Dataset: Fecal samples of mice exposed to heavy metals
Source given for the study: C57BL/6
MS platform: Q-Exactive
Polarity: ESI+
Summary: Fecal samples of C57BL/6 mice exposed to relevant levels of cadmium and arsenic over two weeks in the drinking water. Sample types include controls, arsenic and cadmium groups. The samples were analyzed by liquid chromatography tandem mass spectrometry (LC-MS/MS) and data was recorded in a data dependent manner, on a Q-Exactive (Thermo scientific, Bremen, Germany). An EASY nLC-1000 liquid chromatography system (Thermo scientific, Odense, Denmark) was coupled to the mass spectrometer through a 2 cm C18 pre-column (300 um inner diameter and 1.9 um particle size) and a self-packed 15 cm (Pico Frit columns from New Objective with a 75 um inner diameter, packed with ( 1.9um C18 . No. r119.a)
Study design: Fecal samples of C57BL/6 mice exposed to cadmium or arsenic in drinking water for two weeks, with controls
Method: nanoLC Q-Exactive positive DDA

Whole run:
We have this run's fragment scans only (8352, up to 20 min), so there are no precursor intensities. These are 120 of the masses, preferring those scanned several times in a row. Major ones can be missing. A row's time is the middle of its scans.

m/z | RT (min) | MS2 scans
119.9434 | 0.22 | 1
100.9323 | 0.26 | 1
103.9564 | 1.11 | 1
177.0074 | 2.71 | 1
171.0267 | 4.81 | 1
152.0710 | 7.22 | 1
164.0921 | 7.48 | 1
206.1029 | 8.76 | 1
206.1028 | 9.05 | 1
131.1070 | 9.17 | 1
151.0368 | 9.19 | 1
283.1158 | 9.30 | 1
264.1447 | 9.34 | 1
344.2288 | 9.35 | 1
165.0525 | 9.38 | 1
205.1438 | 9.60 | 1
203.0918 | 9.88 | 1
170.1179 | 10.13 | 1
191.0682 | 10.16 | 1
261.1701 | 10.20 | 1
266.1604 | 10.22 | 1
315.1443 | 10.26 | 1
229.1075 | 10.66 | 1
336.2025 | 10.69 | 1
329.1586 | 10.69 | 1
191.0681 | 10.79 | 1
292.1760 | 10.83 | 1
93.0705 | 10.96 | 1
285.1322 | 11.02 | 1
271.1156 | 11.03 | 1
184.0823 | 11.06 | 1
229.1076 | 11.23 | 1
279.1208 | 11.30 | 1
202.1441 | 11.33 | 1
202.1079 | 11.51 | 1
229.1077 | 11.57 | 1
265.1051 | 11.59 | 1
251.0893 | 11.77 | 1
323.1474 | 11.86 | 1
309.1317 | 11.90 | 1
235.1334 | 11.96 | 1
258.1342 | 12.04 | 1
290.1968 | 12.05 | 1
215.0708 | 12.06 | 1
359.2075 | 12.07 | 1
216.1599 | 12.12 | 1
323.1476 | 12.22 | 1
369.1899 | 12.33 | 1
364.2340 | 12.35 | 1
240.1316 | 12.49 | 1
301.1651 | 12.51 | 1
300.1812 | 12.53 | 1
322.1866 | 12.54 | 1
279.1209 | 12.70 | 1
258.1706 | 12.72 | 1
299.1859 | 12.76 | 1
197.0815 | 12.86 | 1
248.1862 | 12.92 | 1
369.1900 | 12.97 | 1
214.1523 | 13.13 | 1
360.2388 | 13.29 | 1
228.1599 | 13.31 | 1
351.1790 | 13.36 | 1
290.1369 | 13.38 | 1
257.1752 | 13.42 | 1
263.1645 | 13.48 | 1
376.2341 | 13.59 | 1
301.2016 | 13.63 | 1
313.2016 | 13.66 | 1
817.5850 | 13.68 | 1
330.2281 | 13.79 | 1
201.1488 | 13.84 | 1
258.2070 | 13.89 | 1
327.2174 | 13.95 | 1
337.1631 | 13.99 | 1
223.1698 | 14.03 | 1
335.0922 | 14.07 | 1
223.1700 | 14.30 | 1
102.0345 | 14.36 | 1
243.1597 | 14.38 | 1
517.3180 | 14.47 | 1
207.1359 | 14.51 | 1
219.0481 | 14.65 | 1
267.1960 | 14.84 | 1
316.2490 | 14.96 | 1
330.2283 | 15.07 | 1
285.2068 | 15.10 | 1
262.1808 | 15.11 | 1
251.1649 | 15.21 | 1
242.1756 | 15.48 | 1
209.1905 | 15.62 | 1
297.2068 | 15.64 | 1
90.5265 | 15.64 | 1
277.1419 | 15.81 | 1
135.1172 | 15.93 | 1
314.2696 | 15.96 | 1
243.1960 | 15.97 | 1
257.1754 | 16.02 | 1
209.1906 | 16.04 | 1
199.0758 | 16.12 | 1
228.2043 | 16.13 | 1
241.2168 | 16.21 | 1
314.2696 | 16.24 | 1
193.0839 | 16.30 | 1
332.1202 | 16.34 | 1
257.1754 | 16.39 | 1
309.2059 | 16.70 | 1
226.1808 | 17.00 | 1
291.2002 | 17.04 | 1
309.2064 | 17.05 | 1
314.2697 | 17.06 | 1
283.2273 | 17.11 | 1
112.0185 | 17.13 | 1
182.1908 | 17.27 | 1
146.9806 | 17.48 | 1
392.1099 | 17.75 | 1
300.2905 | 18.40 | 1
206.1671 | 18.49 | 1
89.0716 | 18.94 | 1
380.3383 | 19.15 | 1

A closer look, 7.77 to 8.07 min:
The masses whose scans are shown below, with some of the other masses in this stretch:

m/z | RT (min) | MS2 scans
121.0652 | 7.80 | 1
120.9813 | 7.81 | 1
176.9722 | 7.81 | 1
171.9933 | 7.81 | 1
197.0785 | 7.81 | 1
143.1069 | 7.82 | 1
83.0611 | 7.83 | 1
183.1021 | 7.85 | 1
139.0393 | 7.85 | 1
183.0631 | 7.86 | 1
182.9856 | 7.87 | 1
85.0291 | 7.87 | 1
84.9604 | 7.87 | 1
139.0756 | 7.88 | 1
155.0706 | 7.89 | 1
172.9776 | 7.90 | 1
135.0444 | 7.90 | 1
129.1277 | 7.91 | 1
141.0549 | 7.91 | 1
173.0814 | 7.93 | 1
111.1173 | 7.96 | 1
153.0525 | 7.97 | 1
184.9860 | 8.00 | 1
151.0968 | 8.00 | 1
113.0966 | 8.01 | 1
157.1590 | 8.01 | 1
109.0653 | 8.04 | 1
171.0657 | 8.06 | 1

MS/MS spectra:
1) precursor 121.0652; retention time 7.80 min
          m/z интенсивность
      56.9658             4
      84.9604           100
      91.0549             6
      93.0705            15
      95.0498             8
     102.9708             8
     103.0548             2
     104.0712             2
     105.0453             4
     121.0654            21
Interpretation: Composition C8H9O+; not identified further. A better scan would help confirm this. Some main peaks are unassigned, so the spectrum may be mixed.

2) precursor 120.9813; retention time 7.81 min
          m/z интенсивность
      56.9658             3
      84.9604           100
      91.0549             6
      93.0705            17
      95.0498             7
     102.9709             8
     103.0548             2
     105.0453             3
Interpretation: Likely inorganic or metal-containing ion. Estimated probability 0.80.

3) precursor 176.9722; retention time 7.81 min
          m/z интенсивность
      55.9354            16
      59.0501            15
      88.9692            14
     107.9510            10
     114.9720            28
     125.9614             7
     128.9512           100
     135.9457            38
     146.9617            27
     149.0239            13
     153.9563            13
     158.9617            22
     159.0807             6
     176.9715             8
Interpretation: Likely inorganic or metal-containing ion. Estimated probability 0.80.

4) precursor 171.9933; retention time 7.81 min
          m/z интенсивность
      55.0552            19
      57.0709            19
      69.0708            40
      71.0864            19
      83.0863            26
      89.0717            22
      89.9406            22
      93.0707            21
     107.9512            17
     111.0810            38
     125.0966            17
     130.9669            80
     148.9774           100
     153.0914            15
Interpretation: Formula: undetermined. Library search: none.

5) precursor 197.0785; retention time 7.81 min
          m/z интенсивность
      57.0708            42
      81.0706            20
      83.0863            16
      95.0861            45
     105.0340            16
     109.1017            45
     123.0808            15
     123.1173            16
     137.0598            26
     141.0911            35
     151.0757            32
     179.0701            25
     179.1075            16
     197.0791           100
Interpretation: Best ion formula, uncertain: C8H14NaO4+. Another ion of the same compound would help confirm this. Estimated probability 0.82.
Peaks: 57.0708 C4H9+ | 81.0706 C6H9+ | 83.0863 C6H11+ | 95.0861 C7H11+ | 105.0340 C7H5O+ | 137.0598 C8H9O2+ | 197.0791 precursor

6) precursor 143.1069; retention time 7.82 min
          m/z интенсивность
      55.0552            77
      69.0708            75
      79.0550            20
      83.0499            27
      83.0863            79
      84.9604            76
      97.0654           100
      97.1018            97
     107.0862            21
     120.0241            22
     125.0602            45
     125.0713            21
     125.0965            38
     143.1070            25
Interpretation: Ion C8H15O2+, likely [M+H]+ of C8H14O2; structure open. Estimated probability 0.83.
Peaks: 55.0552 C4H7+ | 69.0708 C5H9+ | 79.0550 C6H7+ | 83.0499 C5H7O+ | 83.0863 C6H11+ | 97.0654 C6H9O+ | 97.1018 C7H13+ | 107.0862 C8H11+ | 125.0965 C8H13O+ | 143.1070 precursor

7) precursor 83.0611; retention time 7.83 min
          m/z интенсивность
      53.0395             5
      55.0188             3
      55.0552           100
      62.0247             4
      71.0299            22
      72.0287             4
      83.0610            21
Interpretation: Ion C4H7N2+, likely [M+H]+ of C4H6N2; structure open.

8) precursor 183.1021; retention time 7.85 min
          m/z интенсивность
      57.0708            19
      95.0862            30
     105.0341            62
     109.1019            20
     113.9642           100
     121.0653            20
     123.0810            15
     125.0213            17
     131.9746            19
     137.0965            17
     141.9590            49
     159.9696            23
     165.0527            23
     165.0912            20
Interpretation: Ion C10H15O3+, likely [M+H]+ of C10H14O3; structure open. Estimated probability 0.79.
Peaks: 57.0708 C4H9+ | 95.0862 C7H11+ | 105.0341 C7H5O+ | 109.1019 C8H13+ | 121.0653 C8H9O+ | 137.0965 C9H13O+ | 165.0912 C10H13O2+

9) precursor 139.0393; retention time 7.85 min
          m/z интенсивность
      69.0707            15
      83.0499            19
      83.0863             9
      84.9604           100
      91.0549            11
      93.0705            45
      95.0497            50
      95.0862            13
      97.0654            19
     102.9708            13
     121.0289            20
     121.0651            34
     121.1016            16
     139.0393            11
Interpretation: Ion C7H7O3+, likely [M+H]+ of C7H6O3; structure open. Some main peaks are unassigned, so the spectrum may be mixed.

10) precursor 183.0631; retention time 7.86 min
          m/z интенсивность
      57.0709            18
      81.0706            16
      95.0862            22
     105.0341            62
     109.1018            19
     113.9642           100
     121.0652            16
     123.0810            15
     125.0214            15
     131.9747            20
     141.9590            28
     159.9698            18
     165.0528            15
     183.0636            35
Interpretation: Best ion formula, uncertain: C7H12NaO4+. Another ion of the same compound would help confirm this. Some main peaks are unassigned, so the spectrum may be mixed.

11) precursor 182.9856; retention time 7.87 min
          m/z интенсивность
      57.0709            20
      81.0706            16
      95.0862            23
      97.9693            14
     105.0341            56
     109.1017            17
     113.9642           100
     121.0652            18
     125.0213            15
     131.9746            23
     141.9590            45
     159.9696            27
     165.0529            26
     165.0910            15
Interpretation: Likely iron adduct ion: FeC5H7N2O2+. A better scan would help confirm this. Estimated probability 0.76.

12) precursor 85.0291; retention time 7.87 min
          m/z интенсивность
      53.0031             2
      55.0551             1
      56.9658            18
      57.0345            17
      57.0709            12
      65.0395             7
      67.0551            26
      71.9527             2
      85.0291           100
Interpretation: Ion C4H5O2+, likely [M+H]+ of C4H4O2; structure open.

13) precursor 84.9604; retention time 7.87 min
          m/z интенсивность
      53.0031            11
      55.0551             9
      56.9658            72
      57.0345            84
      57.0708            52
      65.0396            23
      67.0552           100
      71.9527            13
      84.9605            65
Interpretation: Losses from the precursor: CO to 56.9658. Formula: undetermined. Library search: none.

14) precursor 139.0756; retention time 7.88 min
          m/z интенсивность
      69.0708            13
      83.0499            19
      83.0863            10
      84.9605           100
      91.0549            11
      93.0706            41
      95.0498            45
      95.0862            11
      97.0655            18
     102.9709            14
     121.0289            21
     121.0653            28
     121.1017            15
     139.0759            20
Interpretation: Ion C8H11O2+, likely [M+H]+ of C8H10O2; structure open. Estimated probability 0.75.
Structure candidates for C8H10O2 [M+H]+, most likely first: 2-Phenoxyethanol, OCCOc1ccccc1 (12%) | 4-Hydroxyphenylethanol, OCCc1ccc(O)cc1 (8%) | not listed (80%)
Peaks: 69.0708 C5H9+ | 83.0499 C5H7O+ | 83.0863 C6H11+ | 91.0549 C7H7+ | 93.0706 C7H9+ | 95.0498 C6H7O+ | 95.0862 C7H11+ | 97.0655 C6H9O+ | 121.0653 C8H9O+ | 139.0759 precursor

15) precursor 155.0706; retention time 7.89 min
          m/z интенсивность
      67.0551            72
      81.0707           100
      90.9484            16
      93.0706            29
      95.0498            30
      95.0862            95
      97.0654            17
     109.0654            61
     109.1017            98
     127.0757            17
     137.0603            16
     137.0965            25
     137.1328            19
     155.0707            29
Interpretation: Composition C8H11O3+; not identified further. Estimated probability 1.00.
Peaks: 67.0551 C5H7+ | 81.0707 C6H9+ | 93.0706 C7H9+ | 95.0498 C6H7O+ | 97.0654 C6H9O+ | 109.0654 C7H9O+ | 127.0757 C7H11O2+ | 137.0603 C8H9O2+ | 155.0707 precursor

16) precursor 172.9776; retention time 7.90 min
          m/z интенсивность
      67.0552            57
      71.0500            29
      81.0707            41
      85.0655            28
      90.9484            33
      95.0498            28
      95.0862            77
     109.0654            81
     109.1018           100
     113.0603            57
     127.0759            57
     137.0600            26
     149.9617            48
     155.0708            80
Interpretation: Formula: undetermined. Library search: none.

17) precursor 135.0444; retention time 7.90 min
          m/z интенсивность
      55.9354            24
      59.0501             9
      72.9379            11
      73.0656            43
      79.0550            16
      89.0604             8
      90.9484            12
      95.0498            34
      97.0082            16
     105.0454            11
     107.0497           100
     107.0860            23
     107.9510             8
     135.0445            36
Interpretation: Composition C8H7O2+; not identified further. Estimated probability 0.94.
Peaks: 79.0550 C6H7+ | 107.0497 C7H7O+ | 135.0445 precursor

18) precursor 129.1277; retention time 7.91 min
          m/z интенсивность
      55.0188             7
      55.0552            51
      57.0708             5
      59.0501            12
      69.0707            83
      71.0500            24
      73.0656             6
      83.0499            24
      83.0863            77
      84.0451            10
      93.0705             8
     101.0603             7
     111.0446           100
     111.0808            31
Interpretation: Ion C8H17O+, likely [M+H]+ of C8H16O; structure open. Estimated probability 0.95.
Structure candidates for C8H16O [M+H]+, most likely first: 1-Octen-3-ol, C=CC(O)CCCCC (11%) | 3,4-dimethylhexanal, CCC(C)C(C)CC=O (3%) | not listed (86%)
Peaks: 55.0552 C4H7+ | 57.0708 C4H9+ | 59.0501 C3H7O+ | 69.0707 C5H9+ | 71.0500 C4H7O+ | 73.0656 C4H9O+ | 83.0863 C6H11+

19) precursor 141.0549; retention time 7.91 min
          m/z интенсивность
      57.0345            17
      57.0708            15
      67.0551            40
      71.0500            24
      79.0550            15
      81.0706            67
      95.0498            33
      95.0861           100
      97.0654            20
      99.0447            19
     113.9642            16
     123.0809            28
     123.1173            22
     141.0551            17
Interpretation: Composition C7H9O3+; not identified further. Estimated probability 1.00.
Peaks: 57.0345 C3H5O+ | 57.0708 C4H9+ | 67.0551 C5H7+ | 71.0500 C4H7O+ | 79.0550 C6H7+ | 95.0498 C6H7O+ | 97.0654 C6H9O+ | 99.0447 C5H7O2+ | 141.0551 precursor

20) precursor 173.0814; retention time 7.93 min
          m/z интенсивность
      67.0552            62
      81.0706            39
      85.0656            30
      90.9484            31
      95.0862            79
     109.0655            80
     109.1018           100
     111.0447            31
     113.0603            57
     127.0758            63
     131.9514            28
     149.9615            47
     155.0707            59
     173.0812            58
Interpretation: Composition C8H13O4+; not identified further. Estimated probability 0.99.
Peaks: 67.0552 C5H7+ | 81.0706 C6H9+ | 85.0656 C5H9O+ | 95.0862 C7H11+ | 109.0655 C7H9O+ | 111.0447 C6H7O2+ | 113.0603 C6H9O2+ | 127.0758 C7H11O2+ | 155.0707 C8H11O3+ | 173.0812 precursor

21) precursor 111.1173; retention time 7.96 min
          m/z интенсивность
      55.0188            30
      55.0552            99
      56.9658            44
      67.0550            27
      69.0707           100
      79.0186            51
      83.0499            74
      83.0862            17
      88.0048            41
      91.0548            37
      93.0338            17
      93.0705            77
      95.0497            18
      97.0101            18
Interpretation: Composition C8H15+; not identified further.

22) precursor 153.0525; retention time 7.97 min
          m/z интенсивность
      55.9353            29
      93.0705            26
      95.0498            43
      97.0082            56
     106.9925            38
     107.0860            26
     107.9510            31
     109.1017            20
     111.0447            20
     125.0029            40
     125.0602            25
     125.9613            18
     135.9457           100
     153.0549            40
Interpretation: Ion C6H10NaO3+, likely [M+Na]+ of C6H10O3; structure open. Some main peaks are unassigned, so the spectrum may be mixed.

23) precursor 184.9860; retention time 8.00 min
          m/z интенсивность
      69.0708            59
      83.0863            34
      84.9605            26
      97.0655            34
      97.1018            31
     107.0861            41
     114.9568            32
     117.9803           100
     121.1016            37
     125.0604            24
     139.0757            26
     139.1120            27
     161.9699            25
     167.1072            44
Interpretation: Likely inorganic or metal-containing ion. A better scan would help confirm this. Estimated probability 0.78.

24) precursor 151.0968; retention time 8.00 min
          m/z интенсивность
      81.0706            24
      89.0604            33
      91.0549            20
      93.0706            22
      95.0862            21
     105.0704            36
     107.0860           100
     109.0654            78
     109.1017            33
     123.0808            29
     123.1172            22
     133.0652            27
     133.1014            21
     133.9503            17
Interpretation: Ion C6H15O4+, likely [M+H]+ of C6H14O4; structure open. Some main peaks are unassigned, so the spectrum may be mixed.

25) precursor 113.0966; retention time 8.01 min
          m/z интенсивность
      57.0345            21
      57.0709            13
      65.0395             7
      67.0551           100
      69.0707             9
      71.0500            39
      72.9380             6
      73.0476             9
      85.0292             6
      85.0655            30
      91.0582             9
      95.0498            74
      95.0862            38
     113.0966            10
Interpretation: Ion C7H13O+, likely [M+H]+ of C7H12O; structure open. Estimated probability 0.82.
Structure candidates for C7H12O [M+H]+, most likely first: 4-Heptenal, CCC=CCCC=O (25%) | 2-methylcyclohexanone, CC1CCCCC1=O (7%) | 1-Hepten-3-one, C=CC(=O)CCCC (5%) | 1,6-Heptadien-4-ol, C=CCC(O)CC=C (3%) | not listed (60%)
Peaks: 57.0345 C3H5O+ | 57.0709 C4H9+ | 65.0395 C5H5+ | 67.0551 C5H7+ | 69.0707 C5H9+ | 71.0500 C4H7O+ | 85.0655 C5H9O+ | 95.0862 C7H11+ | 113.0966 precursor

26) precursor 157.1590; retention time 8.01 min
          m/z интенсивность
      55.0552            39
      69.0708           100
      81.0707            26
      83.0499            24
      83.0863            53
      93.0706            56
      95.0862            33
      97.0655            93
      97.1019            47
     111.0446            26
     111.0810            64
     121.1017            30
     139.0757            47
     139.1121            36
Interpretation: Ion C10H21O+, likely [M+H]+ of C10H20O; structure open. Some main peaks are unassigned, so the spectrum may be mixed.

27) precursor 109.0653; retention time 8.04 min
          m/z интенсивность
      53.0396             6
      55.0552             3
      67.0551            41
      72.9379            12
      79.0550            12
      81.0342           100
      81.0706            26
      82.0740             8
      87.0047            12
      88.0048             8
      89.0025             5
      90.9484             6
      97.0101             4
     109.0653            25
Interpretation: Ion C7H9O+, likely [M+H]+ of C7H8O; structure open. Estimated probability 0.96.
Structure candidates for C7H8O [M+H]+, most likely first: 2-Allylfuran, C=CCc1ccco1 (6%) | 3-prop-2-enylfuran, C=CCc1ccoc1 (4%) | not listed (90%)
Peaks: 53.0396 C4H5+ | 67.0551 C5H7+ | 79.0550 C6H7+ | 81.0342 C5H5O+ | 81.0706 C6H9+ | 109.0653 precursor

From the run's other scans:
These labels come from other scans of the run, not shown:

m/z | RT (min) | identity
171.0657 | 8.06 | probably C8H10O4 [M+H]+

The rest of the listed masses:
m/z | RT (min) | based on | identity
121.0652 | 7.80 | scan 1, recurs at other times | probably C8H9O+ (the spectrum may be mixed) (perhaps background, or a peak's tail)
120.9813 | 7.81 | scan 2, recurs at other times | probably an inorganic or metal-containing ion (perhaps background, or a peak's tail)
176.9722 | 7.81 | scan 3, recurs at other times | probably an inorganic or metal-containing ion (perhaps background, or a peak's tail)
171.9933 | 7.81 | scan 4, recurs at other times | unassigned (perhaps background, or a peak's tail)
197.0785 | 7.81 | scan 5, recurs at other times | tentatively C8H14NaO4+ (perhaps background, or a peak's tail)
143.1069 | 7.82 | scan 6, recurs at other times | probably C8H14O2 [M+H]+ (perhaps background, or a peak's tail)
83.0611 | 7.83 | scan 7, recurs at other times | probably C4H6N2 [M+H]+ (perhaps background, or a peak's tail)
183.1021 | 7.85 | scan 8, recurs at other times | probably C10H14O3 [M+H]+ (perhaps background, or a peak's tail)
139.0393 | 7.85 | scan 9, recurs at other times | probably C7H6O3 [M+H]+ (the spectrum may be mixed) (perhaps background, or a peak's tail)
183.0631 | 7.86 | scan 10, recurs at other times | tentatively C7H12NaO4+ (the spectrum may be mixed) (perhaps background, or a peak's tail)
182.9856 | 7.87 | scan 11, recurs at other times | probably an iron adduct ion (perhaps background, or a peak's tail)
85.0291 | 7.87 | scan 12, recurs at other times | probably C4H4O2 [M+H]+ (perhaps background, or a peak's tail)
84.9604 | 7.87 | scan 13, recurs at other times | unassigned (perhaps background, or a peak's tail)
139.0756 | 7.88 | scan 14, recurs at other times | probably C8H10O2 [M+H]+ (perhaps background, or a peak's tail)
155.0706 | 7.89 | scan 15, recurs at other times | C8H11O3+ (perhaps background, or a peak's tail)
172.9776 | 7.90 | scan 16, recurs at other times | unassigned (perhaps background, or a peak's tail)
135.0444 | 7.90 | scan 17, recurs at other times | C8H7O2+ (perhaps background, or a peak's tail)
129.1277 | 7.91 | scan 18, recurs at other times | probably C8H16O [M+H]+ (perhaps background, or a peak's tail)
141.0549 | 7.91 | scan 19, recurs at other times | C7H9O3+ (perhaps background, or a peak's tail)
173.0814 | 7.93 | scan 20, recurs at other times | C8H13O4+ (perhaps background, or a peak's tail)
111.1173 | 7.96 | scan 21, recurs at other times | probably C8H15+ (perhaps background, or a peak's tail)
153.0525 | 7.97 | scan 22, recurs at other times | probably C6H10O3 [M+Na]+ (the spectrum may be mixed) (perhaps background, or a peak's tail)
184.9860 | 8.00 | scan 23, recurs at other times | probably an inorganic or metal-containing ion (perhaps background, or a peak's tail)
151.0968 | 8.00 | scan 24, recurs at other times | probably C6H14O4 [M+H]+ (the spectrum may be mixed) (perhaps background, or a peak's tail)
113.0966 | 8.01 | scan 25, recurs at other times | probably C7H12O [M+H]+ (perhaps background, or a peak's tail)
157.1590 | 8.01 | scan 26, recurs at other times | probably C10H20O [M+H]+ (the spectrum may be mixed) (perhaps background, or a peak's tail)
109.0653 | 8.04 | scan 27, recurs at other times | probably C7H8O [M+H]+ (perhaps background, or a peak's tail)